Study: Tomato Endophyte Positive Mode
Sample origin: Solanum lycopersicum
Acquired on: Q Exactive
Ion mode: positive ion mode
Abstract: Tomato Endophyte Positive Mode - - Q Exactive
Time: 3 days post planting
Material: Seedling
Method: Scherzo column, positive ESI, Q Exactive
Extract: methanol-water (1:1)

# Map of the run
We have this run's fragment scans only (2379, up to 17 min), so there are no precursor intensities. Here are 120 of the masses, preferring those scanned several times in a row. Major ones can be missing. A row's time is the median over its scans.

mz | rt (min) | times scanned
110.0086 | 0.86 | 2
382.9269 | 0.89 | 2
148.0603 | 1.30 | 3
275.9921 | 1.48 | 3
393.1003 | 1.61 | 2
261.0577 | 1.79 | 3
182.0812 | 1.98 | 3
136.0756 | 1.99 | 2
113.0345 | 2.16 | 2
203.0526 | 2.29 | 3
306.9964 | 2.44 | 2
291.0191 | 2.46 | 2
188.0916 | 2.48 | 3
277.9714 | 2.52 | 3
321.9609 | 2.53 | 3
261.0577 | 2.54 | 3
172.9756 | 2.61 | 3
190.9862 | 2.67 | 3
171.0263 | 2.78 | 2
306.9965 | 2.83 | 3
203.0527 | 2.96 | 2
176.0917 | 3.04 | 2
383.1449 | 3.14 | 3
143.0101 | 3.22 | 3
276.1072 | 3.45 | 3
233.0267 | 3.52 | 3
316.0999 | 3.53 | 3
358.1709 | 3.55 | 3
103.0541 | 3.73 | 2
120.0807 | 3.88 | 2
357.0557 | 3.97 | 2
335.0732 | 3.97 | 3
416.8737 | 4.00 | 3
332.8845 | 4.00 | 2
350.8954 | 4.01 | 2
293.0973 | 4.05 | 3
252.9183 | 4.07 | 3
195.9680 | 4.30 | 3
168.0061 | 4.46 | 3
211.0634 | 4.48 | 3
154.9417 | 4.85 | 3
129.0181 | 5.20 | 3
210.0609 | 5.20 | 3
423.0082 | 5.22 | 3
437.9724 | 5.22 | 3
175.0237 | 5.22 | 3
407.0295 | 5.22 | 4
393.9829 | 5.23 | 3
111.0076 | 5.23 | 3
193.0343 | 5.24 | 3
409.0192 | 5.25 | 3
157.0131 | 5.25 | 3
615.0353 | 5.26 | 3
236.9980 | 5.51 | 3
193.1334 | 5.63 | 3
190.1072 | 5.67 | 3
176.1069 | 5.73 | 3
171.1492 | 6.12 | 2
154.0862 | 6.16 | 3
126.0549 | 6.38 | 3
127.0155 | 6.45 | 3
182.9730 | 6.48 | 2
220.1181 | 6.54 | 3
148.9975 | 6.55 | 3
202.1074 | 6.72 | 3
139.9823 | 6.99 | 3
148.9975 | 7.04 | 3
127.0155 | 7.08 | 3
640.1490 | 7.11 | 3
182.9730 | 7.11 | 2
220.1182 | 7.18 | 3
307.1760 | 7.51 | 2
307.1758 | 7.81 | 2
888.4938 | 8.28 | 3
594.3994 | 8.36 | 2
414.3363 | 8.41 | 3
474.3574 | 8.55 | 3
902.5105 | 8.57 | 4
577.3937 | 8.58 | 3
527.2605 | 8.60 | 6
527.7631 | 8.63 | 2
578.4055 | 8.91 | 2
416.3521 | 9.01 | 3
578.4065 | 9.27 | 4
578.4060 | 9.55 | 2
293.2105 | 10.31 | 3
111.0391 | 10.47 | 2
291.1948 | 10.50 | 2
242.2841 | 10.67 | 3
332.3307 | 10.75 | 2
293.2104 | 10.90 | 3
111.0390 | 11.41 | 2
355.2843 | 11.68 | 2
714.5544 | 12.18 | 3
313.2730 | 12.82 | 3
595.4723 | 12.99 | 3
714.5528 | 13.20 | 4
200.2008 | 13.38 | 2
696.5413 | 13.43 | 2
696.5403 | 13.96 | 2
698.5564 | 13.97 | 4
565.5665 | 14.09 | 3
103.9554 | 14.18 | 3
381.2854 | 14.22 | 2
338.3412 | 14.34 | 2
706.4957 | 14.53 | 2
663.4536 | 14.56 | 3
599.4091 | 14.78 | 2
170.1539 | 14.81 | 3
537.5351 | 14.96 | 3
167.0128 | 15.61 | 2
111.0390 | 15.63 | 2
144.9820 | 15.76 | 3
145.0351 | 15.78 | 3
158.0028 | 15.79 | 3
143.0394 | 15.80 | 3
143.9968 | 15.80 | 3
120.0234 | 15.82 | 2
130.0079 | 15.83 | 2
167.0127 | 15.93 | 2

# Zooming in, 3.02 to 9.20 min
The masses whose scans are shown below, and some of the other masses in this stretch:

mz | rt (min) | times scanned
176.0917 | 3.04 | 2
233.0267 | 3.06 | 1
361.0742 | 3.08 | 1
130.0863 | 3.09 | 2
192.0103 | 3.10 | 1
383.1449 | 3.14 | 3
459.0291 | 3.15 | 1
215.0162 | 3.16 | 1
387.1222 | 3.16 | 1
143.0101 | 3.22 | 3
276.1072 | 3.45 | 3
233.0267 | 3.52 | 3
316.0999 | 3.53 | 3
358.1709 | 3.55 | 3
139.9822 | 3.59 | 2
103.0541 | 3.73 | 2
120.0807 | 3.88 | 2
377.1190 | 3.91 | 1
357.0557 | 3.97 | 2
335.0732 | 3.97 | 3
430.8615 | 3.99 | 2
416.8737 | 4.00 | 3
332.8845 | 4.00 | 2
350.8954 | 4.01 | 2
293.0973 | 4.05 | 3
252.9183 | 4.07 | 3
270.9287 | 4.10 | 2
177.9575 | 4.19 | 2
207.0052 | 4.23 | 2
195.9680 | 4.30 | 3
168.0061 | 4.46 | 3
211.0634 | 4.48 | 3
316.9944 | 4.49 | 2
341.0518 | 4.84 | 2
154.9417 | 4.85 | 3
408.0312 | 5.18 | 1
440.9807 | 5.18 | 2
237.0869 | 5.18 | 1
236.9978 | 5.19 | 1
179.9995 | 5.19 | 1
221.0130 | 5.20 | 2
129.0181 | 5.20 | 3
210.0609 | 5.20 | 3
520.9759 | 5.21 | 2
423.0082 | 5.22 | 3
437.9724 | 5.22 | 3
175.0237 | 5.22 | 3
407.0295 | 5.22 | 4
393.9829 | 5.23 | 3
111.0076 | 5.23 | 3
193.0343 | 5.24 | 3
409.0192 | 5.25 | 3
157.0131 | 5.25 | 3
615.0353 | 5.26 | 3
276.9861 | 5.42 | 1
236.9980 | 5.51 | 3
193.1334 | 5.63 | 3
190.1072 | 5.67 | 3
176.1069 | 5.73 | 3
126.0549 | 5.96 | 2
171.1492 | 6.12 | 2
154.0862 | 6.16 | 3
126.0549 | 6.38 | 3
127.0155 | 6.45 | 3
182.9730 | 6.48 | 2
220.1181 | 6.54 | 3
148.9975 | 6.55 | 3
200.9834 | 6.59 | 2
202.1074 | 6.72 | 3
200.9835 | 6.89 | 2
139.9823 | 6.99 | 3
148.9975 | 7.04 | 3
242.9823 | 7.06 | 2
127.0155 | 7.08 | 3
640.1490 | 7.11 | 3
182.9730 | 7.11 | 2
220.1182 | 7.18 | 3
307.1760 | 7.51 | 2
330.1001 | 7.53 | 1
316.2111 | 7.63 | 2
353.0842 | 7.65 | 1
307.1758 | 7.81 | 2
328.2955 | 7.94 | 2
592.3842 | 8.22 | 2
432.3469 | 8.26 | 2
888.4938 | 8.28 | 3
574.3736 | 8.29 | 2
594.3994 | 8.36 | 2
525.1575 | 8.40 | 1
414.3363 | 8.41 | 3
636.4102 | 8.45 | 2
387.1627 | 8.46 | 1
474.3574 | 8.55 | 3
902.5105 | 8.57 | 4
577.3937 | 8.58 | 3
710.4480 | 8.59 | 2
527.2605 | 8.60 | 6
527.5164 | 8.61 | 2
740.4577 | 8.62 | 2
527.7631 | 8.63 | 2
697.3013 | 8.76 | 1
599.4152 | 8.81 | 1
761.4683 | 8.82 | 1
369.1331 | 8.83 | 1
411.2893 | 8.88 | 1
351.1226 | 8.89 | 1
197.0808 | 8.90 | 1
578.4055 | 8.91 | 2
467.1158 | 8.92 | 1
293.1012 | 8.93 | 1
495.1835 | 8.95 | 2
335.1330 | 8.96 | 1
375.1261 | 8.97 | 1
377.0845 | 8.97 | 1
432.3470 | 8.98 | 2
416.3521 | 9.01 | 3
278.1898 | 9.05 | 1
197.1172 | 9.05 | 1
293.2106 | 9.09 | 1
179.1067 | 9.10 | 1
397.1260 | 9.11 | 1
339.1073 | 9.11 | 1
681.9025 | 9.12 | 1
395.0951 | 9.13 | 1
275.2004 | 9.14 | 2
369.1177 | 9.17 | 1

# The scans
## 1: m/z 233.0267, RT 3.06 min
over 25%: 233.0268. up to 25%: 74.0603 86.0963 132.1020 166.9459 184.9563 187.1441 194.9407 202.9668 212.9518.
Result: Reads as inorganic or metal-containing ion.

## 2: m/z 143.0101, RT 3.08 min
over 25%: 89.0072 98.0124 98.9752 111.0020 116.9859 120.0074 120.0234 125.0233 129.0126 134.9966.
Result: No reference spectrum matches. No formula scored well.

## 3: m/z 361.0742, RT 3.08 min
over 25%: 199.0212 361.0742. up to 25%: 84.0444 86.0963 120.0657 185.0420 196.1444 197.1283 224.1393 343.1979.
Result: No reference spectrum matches. No formula scored well. Mass differences fit C6H10O5 to 199.0212, C6H8O6 to 185.0420. Small ions: 120.0657 C4H10NO3+, 86.0963 C5H12N+, 84.0444 C4H6NO+.

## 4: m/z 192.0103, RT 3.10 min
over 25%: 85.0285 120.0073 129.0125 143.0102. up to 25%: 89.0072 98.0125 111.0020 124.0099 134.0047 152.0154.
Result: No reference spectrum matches. No formula scored well.

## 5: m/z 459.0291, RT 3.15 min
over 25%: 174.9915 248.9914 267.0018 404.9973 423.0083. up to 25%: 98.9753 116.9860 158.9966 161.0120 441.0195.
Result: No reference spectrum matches. No formula scored well. Mass differences fit H2O to 441.0195, 2 H2O to 423.0083, 3 H2O to 404.9973.

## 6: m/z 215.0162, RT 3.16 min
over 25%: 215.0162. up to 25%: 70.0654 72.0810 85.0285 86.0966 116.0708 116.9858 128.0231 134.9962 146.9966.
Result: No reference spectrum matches. No formula scored well. Small ions: 85.0285 C4H5O2+.

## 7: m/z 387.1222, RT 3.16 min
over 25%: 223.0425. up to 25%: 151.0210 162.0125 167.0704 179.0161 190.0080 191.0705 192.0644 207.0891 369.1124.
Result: Tentative composition C16H23N2O7S+. Class: Carboxylic acids and derivatives.
Assigned peaks: 151.0210: C8H7OS+; 167.0704: C9H11O3+; 179.0161: C9H7O2S+; 191.0705: C11H11O3+ loss of C5H12N2O4S; 207.0891: C11H13NO3+•; 223.0425: C11H11O3S+ loss of C5H12N2O4; 369.1124: C16H21N2O6S+ loss of H2O

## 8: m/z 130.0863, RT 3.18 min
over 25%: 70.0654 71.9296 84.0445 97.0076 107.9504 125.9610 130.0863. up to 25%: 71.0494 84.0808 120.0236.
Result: C6H12NO2+; most likely C6H11NO2 as [M+H]+. No structure assigned. Much of the strong signal is not assigned to this ion.

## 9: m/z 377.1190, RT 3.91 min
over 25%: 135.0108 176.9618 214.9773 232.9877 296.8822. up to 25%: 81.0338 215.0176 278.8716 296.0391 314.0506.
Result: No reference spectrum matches. No formula scored well. Small ions: 81.0338 C5H5O+.

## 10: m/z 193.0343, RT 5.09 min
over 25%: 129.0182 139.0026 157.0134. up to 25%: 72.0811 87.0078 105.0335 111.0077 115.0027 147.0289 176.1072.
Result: [M+H]+, C6H8O7, C(O)(CC(=O)O)(CC(=O)O)C(=O)O, Citric acid [level 2]. Compound class: Organic acids and derivatives / Carboxylic acids and derivatives.
Assigned peaks: 87.0078: C3H3O3+ loss of C3H6O4; 111.0077: C5H3O3+; 115.0027: C4H3O4+ loss of C2H6O3; 129.0182: C5H5O4+ loss of CH2O2 + H2O; 147.0289: C5H7O5+ loss of CH2O2; 157.0134: C6H5O5+ loss of 2 H2O

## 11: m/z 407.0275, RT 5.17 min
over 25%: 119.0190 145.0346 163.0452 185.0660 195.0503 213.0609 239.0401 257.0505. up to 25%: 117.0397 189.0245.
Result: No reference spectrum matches. No formula scored well.

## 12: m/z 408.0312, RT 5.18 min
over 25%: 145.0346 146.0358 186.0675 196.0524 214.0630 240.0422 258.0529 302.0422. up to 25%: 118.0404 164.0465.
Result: Formula only (level 4): C14H7F2N7O4S, [M+H]+.

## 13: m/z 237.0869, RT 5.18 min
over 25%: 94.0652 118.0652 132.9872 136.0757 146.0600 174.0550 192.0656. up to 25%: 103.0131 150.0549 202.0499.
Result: [M+H]+, C11H12N2O4, NC(CC(=O)c1ccccc1NC=O)C(=O)O, Formylkynurenine [level 2]. Belongs to Organic oxygen compounds / Organooxygen compounds.
Assigned peaks: 94.0652: C6H8N+ loss of C5H5NO4; 118.0652: C8H8N+ loss of C3H5NO4; 136.0757: C8H10NO+ loss of C3H3NO3; 146.0600: C9H8NO+ loss of C2H5NO3; 150.0549: C8H8NO2+ loss of C3H5NO2; 174.0550: C10H8NO2+ loss of CH5NO2; 192.0656: C10H10NO3+ loss of CH3NO; 202.0499: C11H8NO3+ loss of H2O + NH3

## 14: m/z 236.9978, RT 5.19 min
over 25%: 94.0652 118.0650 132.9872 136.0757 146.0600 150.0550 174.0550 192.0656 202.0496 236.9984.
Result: Comes out with scan 10, and together they fit one molecule, C6H8O7, as [M+H]+ there and [M+2Na-H]+ here. Without that clue: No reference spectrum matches. No formula scored well.

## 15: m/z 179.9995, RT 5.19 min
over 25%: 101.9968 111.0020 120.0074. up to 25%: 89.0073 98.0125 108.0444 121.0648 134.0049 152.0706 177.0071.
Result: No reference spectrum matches. No formula scored well.

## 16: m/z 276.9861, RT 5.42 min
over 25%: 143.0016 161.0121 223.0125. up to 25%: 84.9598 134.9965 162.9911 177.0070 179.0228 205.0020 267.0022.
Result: Reads as calcium adduct ion (CaC7H9O9+).

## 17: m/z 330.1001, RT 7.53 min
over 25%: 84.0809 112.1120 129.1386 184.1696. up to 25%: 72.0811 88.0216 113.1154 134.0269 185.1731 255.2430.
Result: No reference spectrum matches. No formula scored well. Small ions: 129.1386 C7H17N2+, 112.1120 C7H14N+, 84.0809 C5H10N+, 72.0811 C4H10N+.

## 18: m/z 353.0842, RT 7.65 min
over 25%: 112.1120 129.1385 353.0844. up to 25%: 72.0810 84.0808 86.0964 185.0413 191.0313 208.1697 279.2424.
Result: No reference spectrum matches. No formula scored well. Small ions: 129.1385 C7H17N2+, 112.1120 C7H14N+, 86.0964 C5H12N+, 84.0808 C5H10N+, 72.0810 C4H10N+.

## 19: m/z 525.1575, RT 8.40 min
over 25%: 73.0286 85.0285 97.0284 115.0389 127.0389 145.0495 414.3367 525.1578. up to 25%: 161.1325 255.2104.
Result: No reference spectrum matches. No formula scored well. Small ions: 161.1325 C12H17+, 127.0389 C6H7O3+, 115.0389 C5H7O3+, 97.0284 C5H5O2+, 85.0285 C4H5O2+, 73.0286 C3H5O2+.

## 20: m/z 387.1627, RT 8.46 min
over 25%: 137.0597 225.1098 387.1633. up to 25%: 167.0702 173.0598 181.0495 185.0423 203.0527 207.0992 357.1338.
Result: C16H28NaO9+; most likely C16H28O9 as [M+Na]+. No structure assigned.
Assigned peaks: 137.0597: C8H9O2+; 167.0702: C9H11O3+; 181.0495: C9H9O4+; 185.0423: C6H10NaO5+; 203.0527: C6H12NaO6+ loss of C10H16O3; 207.0992: C10H16NaO3+ loss of C6H12O6; 225.1098: C10H18NaO4+ loss of C6H10O5; 387.1633: precursor

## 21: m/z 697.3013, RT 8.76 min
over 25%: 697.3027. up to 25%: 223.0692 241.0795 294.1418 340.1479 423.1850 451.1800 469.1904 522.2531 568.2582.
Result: C28H46N6NaO13+; most likely C28H46N6O13 as [M+Na]+. No structure assigned.
Assigned peaks: 241.0795: C8H14N2NaO5+; 568.2582: C23H39N5NaO10+ loss of C5H7NO3; 697.3027: precursor

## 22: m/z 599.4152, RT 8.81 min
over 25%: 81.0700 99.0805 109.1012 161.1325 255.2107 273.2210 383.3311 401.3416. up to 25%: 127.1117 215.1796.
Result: C33H59O9+; most likely C33H58O9 as [M+H]+. No structure assigned. Class: Steroids and steroid derivatives.
Structure candidates for C33H58O9 [M+H]+, most likely first: CC(CCC(O)C(C)C1C(O)CC2C3CCC4CC(O)CCC4(C)C3CCC21C)COC1OC(CO)C(O)C(O)C1O (in silico): 0.12; not listed: 0.88
Assigned peaks: 81.0700: C6H9+; 99.0805: C6H11O+; 109.1012: C8H13+; 127.1117: C8H15O+; 161.1325: C12H17+; 215.1796: C16H23+; 255.2107: C19H27+; 273.2210: C19H29O+; 401.3416: C27H45O2+ loss of C6H14O7

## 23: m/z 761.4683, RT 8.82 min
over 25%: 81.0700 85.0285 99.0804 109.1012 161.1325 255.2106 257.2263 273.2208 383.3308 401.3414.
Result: C39H69O14+; most likely C39H68O14 as [M+H]+. No structure assigned. Class: Steroids and steroid derivatives.
Assigned peaks: 81.0700: C6H9+; 85.0285: C4H5O2+; 99.0804: C6H11O+; 109.1012: C8H13+; 161.1325: C12H17+; 255.2106: C19H27+; 257.2263: C19H29+; 273.2208: C19H29O+; 383.3308: C27H43O+; 401.3414: C27H45O2+

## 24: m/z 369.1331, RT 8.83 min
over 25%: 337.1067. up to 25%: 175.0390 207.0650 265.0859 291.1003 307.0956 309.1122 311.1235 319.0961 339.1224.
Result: Composition C21H21O6+; not identified further.
Assigned peaks: 175.0390: C10H7O3+ loss of C11H14O3; 207.0650: C11H11O4+ loss of C10H10O2; 265.0859: C17H13O3+ loss of C4H8O3; 291.1003: C19H15O3+ loss of C2H6O3; 307.0956: C19H15O4+ loss of C2H6O2; 309.1122: C19H17O4+ loss of C2H4O2; 319.0961: C20H15O4+; 337.1067: C20H17O5+ loss of CH4O; 339.1224: C20H19O5+ loss of CH2O

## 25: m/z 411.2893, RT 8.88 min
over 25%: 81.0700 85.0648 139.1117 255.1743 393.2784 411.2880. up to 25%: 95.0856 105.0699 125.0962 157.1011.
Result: Composition C27H39O3+; not identified further.
Assigned peaks: 81.0700: C6H9+; 85.0648: C5H9O+; 95.0856: C7H11+; 105.0699: C8H9+; 125.0962: C8H13O+; 139.1117: C9H15O+; 157.1011: C12H13+; 255.1743: C18H23O+ loss of C9H16O2; 393.2784: C27H37O2+ loss of H2O; 411.2880: precursor

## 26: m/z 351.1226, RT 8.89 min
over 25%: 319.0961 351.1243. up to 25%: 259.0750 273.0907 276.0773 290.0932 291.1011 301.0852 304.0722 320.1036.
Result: Composition C21H19O5+; not identified further.
Assigned peaks: 259.0750: C18H11O2+ loss of C3H8O3; 273.0907: C19H13O2+ loss of C2H6O3; 276.0773: C18H12O3+•; 290.0932: C19H14O3+•; 291.1011: C19H15O3+ loss of C2H4O2; 301.0852: C20H13O3+; 304.0722: C19H12O4+•; 319.0961: C20H15O4+ loss of CH4O; 320.1036: C20H16O4+•; 351.1243: precursor

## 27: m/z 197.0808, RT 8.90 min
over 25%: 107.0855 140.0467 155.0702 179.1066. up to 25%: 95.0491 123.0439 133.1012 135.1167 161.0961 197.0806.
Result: C10H13O4+; most likely C10H12O4 as [M+H]+. No structure assigned.
Structure candidates for C10H12O4 [M+H]+, most likely first: 3',5'-Dimethoxy-4'-hydroxyacetophenone, COc1cc(C(C)=O)cc(OC)c1O: 0.15; 1-(3-hydroxy-4,5-dimethoxyphenyl)ethanone, COc1cc(C(C)=O)cc(O)c1OC: 0.04; not listed: 0.81
Assigned peaks: 95.0491: C6H7O+ loss of C4H6O3; 107.0855: C8H11+ loss of C2H2O4; 123.0439: C7H7O2+ loss of C3H6O2; 140.0467: C7H8O3+•; 155.0702: C8H11O3+ loss of C2H2O; 197.0806: precursor

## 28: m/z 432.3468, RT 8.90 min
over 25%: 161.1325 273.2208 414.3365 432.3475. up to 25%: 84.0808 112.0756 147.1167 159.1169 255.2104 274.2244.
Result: C27H46NO3+; most likely C27H45NO3 as [M+H]+. No structure assigned. Class: Steroids and steroid derivatives.
Structure candidates for C27H45NO3 [M+H]+, most likely first: CC1CNC2(OC3CC4C5CCC6CC(O)CCC6(C)C5CCC4(C)C3C2C)C(O)C1: 0.10; not listed: 0.90
Assigned peaks: 84.0808: C5H10N+; 112.0756: C6H10NO+; 147.1167: C11H15+; 159.1169: C12H15+; 161.1325: C12H17+; 255.2104: C19H27+ loss of C8H19NO3; 273.2208: C19H29O+ loss of C8H17NO2; 414.3365: C27H44NO2+ loss of H2O; 432.3475: precursor

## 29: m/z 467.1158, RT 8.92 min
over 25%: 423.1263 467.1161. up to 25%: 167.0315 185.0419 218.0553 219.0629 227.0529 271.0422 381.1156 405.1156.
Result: C19H24NaO12+; most likely C19H24O12 as [M+Na]+. No structure assigned. Class: Organooxygen compounds.
Assigned peaks: 167.0315: C6H8NaO4+; 219.0629: C10H12NaO4+; 227.0529: C8H12NaO6+; 271.0422: C9H12NaO8+ loss of C10H12O4; 381.1156: C16H22NaO9+ loss of C3H2O3; 423.1263: C18H24NaO10+ loss of CO2; 467.1161: precursor

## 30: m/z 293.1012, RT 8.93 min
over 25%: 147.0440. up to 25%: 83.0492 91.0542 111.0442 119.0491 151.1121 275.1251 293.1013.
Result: Composition C15H17O6+; not identified further.
Assigned peaks: 83.0492: C5H7O+; 91.0542: C7H7+; 111.0442: C6H7O2+ loss of C9H10O4; 119.0491: C8H7O+ loss of C7H10O5; 147.0440: C9H7O2+ loss of C6H10O4; 293.1013: precursor

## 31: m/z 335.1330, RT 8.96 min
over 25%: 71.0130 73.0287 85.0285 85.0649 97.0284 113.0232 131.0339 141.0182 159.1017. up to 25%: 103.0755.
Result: Composition C14H23O9+; not identified further.
Assigned peaks: 71.0130: C3H3O2+; 73.0287: C3H5O2+; 85.0285: C4H5O2+; 85.0649: C5H9O+; 97.0284: C5H5O2+; 103.0755: C5H11O2+; 113.0232: C5H5O3+; 131.0339: C5H7O4+; 141.0182: C6H5O4+ loss of C8H18O5; 159.1017: C8H15O3+ loss of C6H8O6

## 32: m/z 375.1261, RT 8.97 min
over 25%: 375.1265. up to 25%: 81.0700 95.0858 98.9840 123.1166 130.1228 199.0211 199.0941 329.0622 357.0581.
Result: C14H24NaO10+; most likely C14H24O10 as [M+Na]+. No structure assigned.

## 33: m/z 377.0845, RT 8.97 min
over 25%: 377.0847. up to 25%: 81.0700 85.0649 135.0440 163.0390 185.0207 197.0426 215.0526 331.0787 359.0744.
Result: Chlorogenic Acid, O=C(C=Cc1ccc(O)c(O)c1)OC1CC(O)(C(=O)O)CC(O)C1O or a close isomer (C16H18O9, [M+Na]+).
Structure candidates for C16H18O9 [M+Na]+, most likely first: Chlorogenic Acid, O=C(C=Cc1ccc(O)c(O)c1)OC1CC(O)(C(=O)O)CC(O)C1O: 0.14; Cryptochlorogenic acid, O=C(C=Cc1ccc(O)c(O)c1)OC1C(O)CC(O)(C(=O)O)CC1O: 0.12; O=COC1(O)CC(O)C(OC(=O)C=Cc2ccc(O)c(O)c2)C(O)C1: 0.03; not listed: 0.71
Assigned peaks: 81.0700: C6H9+; 85.0649: C5H9O+; 135.0440: C8H7O2+; 163.0390: C9H7O3+; 185.0207: C9H6NaO3+ loss of C7H12O6; 197.0426: C7H10NaO5+ loss of C9H8O4; 215.0526: C7H12NaO6+ loss of C9H6O3; 331.0787: C15H16NaO7+ loss of CH2O2; 359.0744: C16H16NaO8+ loss of H2O; 377.0847: precursor

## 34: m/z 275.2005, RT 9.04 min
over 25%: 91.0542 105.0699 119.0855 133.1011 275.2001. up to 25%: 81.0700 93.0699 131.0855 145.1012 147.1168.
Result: Composition C18H27O2+; not identified further.
Assigned peaks: 81.0700: C6H9+ loss of C12H18O2; 91.0542: C7H7+ loss of C11H20O2; 93.0699: C7H9+ loss of C11H18O2; 105.0699: C8H9+ loss of C10H18O2; 119.0855: C9H11+ loss of C9H16O2; 131.0855: C10H11+ loss of C8H16O2; 133.1011: C10H13+ loss of C8H14O2; 145.1012: C11H13+ loss of C7H14O2; 147.1168: C11H15+ loss of C7H12O2; 275.2001: precursor

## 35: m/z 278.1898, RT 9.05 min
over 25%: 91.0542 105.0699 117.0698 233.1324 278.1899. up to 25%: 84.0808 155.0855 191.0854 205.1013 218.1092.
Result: [M+H]+, C20H23N, C1Cc2ccccc2C(=CCCN(C)C)c2ccccc21, Amitriptyline [level 2]. Class: Dibenzocycloheptenes.
Assigned peaks: 84.0808: C5H10N+ loss of C15H14; 91.0542: C7H7+ benzyl/tropylium; 105.0699: C8H9+ loss of C12H15N; 117.0698: C9H9+ loss of C11H15N; 155.0855: C12H11+ loss of C8H13N; 191.0854: C15H11+ loss of C5H13N; 205.1013: C16H13+ loss of C4H11N; 218.1092: C17H14+•; 233.1324: C18H17+ loss of C2H7N; 278.1899: precursor

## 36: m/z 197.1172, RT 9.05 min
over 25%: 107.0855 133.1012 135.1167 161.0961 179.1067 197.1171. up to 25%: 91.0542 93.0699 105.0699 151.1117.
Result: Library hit: Loliolide; C11H16O3; [M+H]+; CC1(C)CC(O)CC2(C)OC(=O)C=C12. Class: Organoheterocyclic compounds > Benzofurans.
Assigned peaks: 91.0542: C7H7+ loss of C4H10O3; 93.0699: C7H9+ loss of C4H8O3; 105.0699: C8H9+ loss of C3H8O3; 107.0855: C8H11+ loss of C3H6O3; 133.1012: C10H13+ loss of CH2O2 + H2O; 135.1167: C10H15+ loss of CH2O3; 151.1117: C10H15O+ loss of CH2O2; 161.0961: C11H13O+ loss of 2 H2O; 179.1067: C11H15O2+ loss of H2O; 197.1171: precursor

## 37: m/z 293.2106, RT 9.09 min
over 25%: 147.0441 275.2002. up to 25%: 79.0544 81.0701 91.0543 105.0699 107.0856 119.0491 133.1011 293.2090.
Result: Composition C18H29O3+; not identified further.
Assigned peaks: 79.0544: C6H7+; 81.0701: C6H9+; 91.0543: C7H7+; 105.0699: C8H9+ loss of C10H20O3; 107.0856: C8H11+ loss of C10H18O3; 119.0491: C8H7O+ loss of C10H22O2; 133.1011: C10H13+ loss of C8H16O3; 147.0441: C9H7O2+; 275.2002: C18H27O2+ loss of H2O; 293.2090: precursor

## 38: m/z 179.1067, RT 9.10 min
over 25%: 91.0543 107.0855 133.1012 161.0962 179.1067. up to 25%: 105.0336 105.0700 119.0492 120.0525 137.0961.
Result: Comes out with scan 36, and together they fit one molecule, C11H16O3, as [M+H]+ there and [M+H-H2O]+ here. So this ion is probably C11H15O2+.
Assigned peaks: 91.0543: C7H7+ loss of C4H8O2; 105.0336: C7H5O+ loss of C4H10O; 105.0700: C8H9+ loss of C3H6O2; 107.0855: C8H11+ loss of C3H4O2; 119.0492: C8H7O+ loss of C3H8O; 133.1012: C10H13+ loss of CH2O2; 137.0961: C9H13O+ loss of C2H2O; 161.0962: C11H13O+ loss of H2O; 179.1067: precursor

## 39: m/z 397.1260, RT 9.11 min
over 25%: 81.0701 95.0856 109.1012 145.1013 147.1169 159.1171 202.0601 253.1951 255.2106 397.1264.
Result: Tentative composition C20H22NaO7+.
Assigned peaks: 81.0701: C6H9+; 95.0856: C7H11+; 109.1012: C8H13+; 145.1013: C11H13+; 147.1169: C11H15+; 159.1171: C12H15+; 202.0601: C10H11NaO3+•; 397.1264: precursor

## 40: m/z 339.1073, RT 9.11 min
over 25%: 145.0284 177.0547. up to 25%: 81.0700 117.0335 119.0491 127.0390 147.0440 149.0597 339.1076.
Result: Composition C16H19O8+; not identified further.
Assigned peaks: 117.0335: C8H5O+; 145.0284: C9H5O2+ loss of C7H14O6; 147.0440: C9H7O2+ loss of C7H12O6; 177.0547: C10H9O3+ loss of C6H10O5; 339.1076: precursor

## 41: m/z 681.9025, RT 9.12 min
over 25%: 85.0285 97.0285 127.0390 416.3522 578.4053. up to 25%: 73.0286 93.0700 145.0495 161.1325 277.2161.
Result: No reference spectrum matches. No formula scored well. Small ions: 161.1325 C12H17+, 127.0390 C6H7O3+, 97.0285 C5H5O2+, 93.0700 C7H9+, 85.0285 C4H5O2+, 73.0286 C3H5O2+.

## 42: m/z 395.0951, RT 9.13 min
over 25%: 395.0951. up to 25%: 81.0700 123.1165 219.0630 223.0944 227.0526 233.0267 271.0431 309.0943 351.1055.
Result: C16H20NaO10+; most likely C16H20O10 as [M+Na]+. No structure assigned.
Structure candidates for C16H20O10 [M+Na]+, most likely first: COc1ccc(OC2OC(COC(=O)CC(=O)O)C(O)C(O)C2O)cc1 (in silico): 0.11; O=C(OCC(O)COC1OC(C(=O)O)C(O)C(O)C1O)c1ccccc1: 0.08; not listed: 0.81
Assigned peaks: 81.0700: C6H9+; 123.1165: C9H15+; 219.0630: C10H12NaO4+ loss of C6H8O6; 223.0944: C10H16NaO4+ loss of C6H4O6; 227.0526: C8H12NaO6+ loss of C8H8O4; 233.0267: C6H10NaO8+ loss of C10H10O2; 271.0431: C9H12NaO8+ loss of C7H8O2; 309.0943: C13H18NaO7+ loss of C3H2O3; 351.1055: C15H20NaO8+ loss of CO2; 395.0951: precursor

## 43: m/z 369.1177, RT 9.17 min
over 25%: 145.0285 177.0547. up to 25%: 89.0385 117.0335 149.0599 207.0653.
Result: [M+H]+ of 4-Feruloylquinic acid (C17H20O9); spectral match. COc1cc(C=CC(=O)OC2C(O)CC(O)(C(=O)O)CC2O)ccc1O The isomer Methyl chlorogenate (COC(=O)C1(O)CC(O)C(O)C(OC(=O)C=Cc2ccc(O)c(O)c2)C1) fits about as well.
Assigned peaks: 89.0385: C7H5+; 117.0335: C8H5O+; 145.0285: C9H5O2+; 149.0599: C9H9O2+; 177.0547: C10H9O3+ loss of C7H12O6

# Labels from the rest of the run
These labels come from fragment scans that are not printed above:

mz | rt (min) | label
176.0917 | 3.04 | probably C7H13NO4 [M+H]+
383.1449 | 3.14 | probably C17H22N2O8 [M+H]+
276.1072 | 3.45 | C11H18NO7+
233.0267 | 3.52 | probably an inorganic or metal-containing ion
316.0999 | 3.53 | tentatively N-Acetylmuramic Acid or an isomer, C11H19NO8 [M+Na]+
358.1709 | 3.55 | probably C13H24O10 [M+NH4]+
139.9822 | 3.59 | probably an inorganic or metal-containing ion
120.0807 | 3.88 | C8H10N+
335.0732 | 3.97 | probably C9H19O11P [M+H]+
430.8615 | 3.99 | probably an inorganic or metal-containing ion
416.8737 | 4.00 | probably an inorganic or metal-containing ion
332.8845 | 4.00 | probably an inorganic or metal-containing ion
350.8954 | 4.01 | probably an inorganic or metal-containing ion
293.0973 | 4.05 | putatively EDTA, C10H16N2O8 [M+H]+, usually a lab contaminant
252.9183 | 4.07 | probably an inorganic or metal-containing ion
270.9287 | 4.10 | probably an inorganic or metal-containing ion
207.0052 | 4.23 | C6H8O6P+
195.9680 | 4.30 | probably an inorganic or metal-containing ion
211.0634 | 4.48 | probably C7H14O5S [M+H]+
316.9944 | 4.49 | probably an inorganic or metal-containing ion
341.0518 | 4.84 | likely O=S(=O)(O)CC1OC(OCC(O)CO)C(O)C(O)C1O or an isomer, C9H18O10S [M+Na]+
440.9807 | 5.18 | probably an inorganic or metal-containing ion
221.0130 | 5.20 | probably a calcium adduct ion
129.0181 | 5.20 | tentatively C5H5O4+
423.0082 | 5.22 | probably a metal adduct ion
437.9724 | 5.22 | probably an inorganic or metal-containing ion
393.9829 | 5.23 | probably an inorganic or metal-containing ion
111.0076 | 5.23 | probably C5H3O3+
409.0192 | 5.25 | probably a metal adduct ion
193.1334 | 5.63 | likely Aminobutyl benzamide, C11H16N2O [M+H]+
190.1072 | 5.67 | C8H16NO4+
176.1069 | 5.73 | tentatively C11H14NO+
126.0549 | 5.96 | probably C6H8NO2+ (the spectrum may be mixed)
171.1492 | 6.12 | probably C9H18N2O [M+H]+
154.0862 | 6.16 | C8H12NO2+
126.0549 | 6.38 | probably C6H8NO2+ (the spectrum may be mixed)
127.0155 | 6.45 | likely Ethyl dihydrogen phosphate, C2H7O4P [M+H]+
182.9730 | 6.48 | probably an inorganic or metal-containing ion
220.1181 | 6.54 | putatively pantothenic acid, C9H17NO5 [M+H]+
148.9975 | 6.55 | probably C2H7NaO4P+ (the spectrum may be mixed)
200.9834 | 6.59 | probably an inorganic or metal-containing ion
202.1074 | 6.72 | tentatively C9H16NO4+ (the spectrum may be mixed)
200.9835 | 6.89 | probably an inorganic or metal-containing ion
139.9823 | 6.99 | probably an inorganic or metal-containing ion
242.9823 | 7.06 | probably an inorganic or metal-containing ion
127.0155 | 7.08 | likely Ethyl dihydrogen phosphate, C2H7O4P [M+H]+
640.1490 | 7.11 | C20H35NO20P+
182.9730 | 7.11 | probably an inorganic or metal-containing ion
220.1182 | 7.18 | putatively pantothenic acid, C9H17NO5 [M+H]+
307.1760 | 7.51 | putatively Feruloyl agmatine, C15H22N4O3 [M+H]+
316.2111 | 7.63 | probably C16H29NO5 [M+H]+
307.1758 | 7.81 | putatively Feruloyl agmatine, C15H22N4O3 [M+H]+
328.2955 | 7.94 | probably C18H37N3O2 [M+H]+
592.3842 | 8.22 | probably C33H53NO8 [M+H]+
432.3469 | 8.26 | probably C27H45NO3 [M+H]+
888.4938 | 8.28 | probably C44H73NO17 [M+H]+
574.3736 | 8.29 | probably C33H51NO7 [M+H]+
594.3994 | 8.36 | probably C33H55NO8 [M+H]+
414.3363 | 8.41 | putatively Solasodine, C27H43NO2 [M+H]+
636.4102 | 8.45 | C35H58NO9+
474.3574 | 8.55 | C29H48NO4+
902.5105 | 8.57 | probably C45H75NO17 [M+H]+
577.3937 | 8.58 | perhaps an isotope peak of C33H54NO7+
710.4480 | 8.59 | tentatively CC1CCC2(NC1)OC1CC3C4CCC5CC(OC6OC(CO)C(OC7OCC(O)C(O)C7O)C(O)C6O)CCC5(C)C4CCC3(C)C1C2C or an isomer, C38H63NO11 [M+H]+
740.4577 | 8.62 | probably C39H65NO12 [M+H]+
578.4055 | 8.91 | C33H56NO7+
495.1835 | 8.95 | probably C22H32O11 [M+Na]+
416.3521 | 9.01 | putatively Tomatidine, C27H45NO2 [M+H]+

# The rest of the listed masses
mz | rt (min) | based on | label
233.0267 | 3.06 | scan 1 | probably an inorganic or metal-containing ion
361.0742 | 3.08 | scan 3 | unknown
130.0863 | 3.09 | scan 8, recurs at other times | probably C6H11NO2 [M+H]+ (the spectrum may be mixed) (perhaps background, or a peak's tail)
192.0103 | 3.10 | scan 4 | unknown
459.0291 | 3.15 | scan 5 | unknown
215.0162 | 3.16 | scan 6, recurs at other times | unknown (perhaps background, or a peak's tail)
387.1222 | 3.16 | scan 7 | tentatively C16H23N2O7S+
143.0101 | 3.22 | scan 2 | unknown
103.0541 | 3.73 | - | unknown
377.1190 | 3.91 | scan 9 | unknown
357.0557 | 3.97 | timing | probably [M+Na]+ of the molecule that gives 335.0732 (C9H19O11P)
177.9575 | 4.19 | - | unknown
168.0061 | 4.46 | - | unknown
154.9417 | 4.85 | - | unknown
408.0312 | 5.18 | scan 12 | probably C14H7F2N7O4S [M+H]+
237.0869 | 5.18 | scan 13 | putatively Formylkynurenine, C11H12N2O4 [M+H]+
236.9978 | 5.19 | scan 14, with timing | probably [M+2Na-H]+ of the molecule that gives 193.0343 (putatively Citric acid)
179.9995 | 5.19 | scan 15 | unknown
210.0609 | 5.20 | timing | probably [M+NH4]+ of the molecule that gives 193.0343 (putatively Citric acid)
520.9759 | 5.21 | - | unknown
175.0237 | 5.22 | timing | probably [M+H-H2O]+ of the molecule that gives 193.0343 (putatively Citric acid)
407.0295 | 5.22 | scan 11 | unknown
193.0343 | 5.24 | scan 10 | putatively Citric acid, C6H8O7 [M+H]+
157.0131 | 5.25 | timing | probably [M+H-2H2O]+ of the molecule that gives 193.0343 (putatively Citric acid)
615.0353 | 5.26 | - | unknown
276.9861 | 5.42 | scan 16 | probably a calcium adduct ion
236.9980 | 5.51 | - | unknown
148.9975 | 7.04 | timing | probably [M+Na]+ of the molecule that gives 127.0155 (likely Ethyl dihydrogen phosphate)
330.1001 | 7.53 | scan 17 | unknown
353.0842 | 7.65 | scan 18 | unknown
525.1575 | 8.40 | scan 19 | unknown
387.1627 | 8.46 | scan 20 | probably C16H28O9 [M+Na]+
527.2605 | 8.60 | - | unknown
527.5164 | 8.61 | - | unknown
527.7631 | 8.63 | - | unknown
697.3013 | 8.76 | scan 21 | probably C28H46N6O13 [M+Na]+
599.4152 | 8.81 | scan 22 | probably C33H58O9 [M+H]+
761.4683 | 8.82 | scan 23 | probably C39H68O14 [M+H]+
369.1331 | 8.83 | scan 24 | C21H21O6+
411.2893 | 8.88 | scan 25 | C27H39O3+
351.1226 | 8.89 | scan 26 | C21H19O5+
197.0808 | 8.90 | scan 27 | probably C10H12O4 [M+H]+
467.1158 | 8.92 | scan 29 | probably C19H24O12 [M+Na]+
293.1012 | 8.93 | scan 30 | C15H17O6+
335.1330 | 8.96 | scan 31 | C14H23O9+
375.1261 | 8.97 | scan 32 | probably C14H24O10 [M+Na]+
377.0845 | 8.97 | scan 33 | Chlorogenic Acid or an isomer, C16H18O9 [M+Na]+
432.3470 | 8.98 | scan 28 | probably C27H45NO3 [M+H]+
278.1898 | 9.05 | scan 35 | putatively Amitriptyline, C20H23N [M+H]+
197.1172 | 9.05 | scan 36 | putatively Loliolide, C11H16O3 [M+H]+
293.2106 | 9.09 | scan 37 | C18H29O3+
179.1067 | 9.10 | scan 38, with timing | probably [M+H-H2O]+ of the molecule that gives 197.1172 (putatively Loliolide)
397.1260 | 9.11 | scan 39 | tentatively C20H22NaO7+
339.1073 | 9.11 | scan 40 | C16H19O8+
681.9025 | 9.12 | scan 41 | unknown
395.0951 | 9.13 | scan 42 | probably C16H20O10 [M+Na]+
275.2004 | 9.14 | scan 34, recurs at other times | C18H27O2+ (perhaps background, or a peak's tail)
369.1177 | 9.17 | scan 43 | putatively 4-Feruloylquinic acid or an isomer, C17H20O9 [M+H]+

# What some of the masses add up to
- At 3.97 min, 2 masses probably come from one molecule, C9H19O11P: 335.0732 [M+H]+ and 357.0557 [M+Na]+.
- At 5.24 min, 5 masses probably come from one molecule, putatively Citric acid (C6H8O7): 193.0343 [M+H]+, 210.0609 [M+NH4]+, 175.0237 [M+H-H2O]+, 157.0131 [M+H-2H2O]+ and 236.9978 [M+2Na-H]+.
- At 7.08 min, 2 masses probably come from one molecule, likely Ethyl dihydrogen phosphate (C2H7O4P): 127.0155 [M+H]+ and 148.9975 [M+Na]+.
- At 9.05 min, 2 masses probably come from one molecule, putatively Loliolide (C11H16O3): 197.1172 [M+H]+ and 179.1067 [M+H-H2O]+.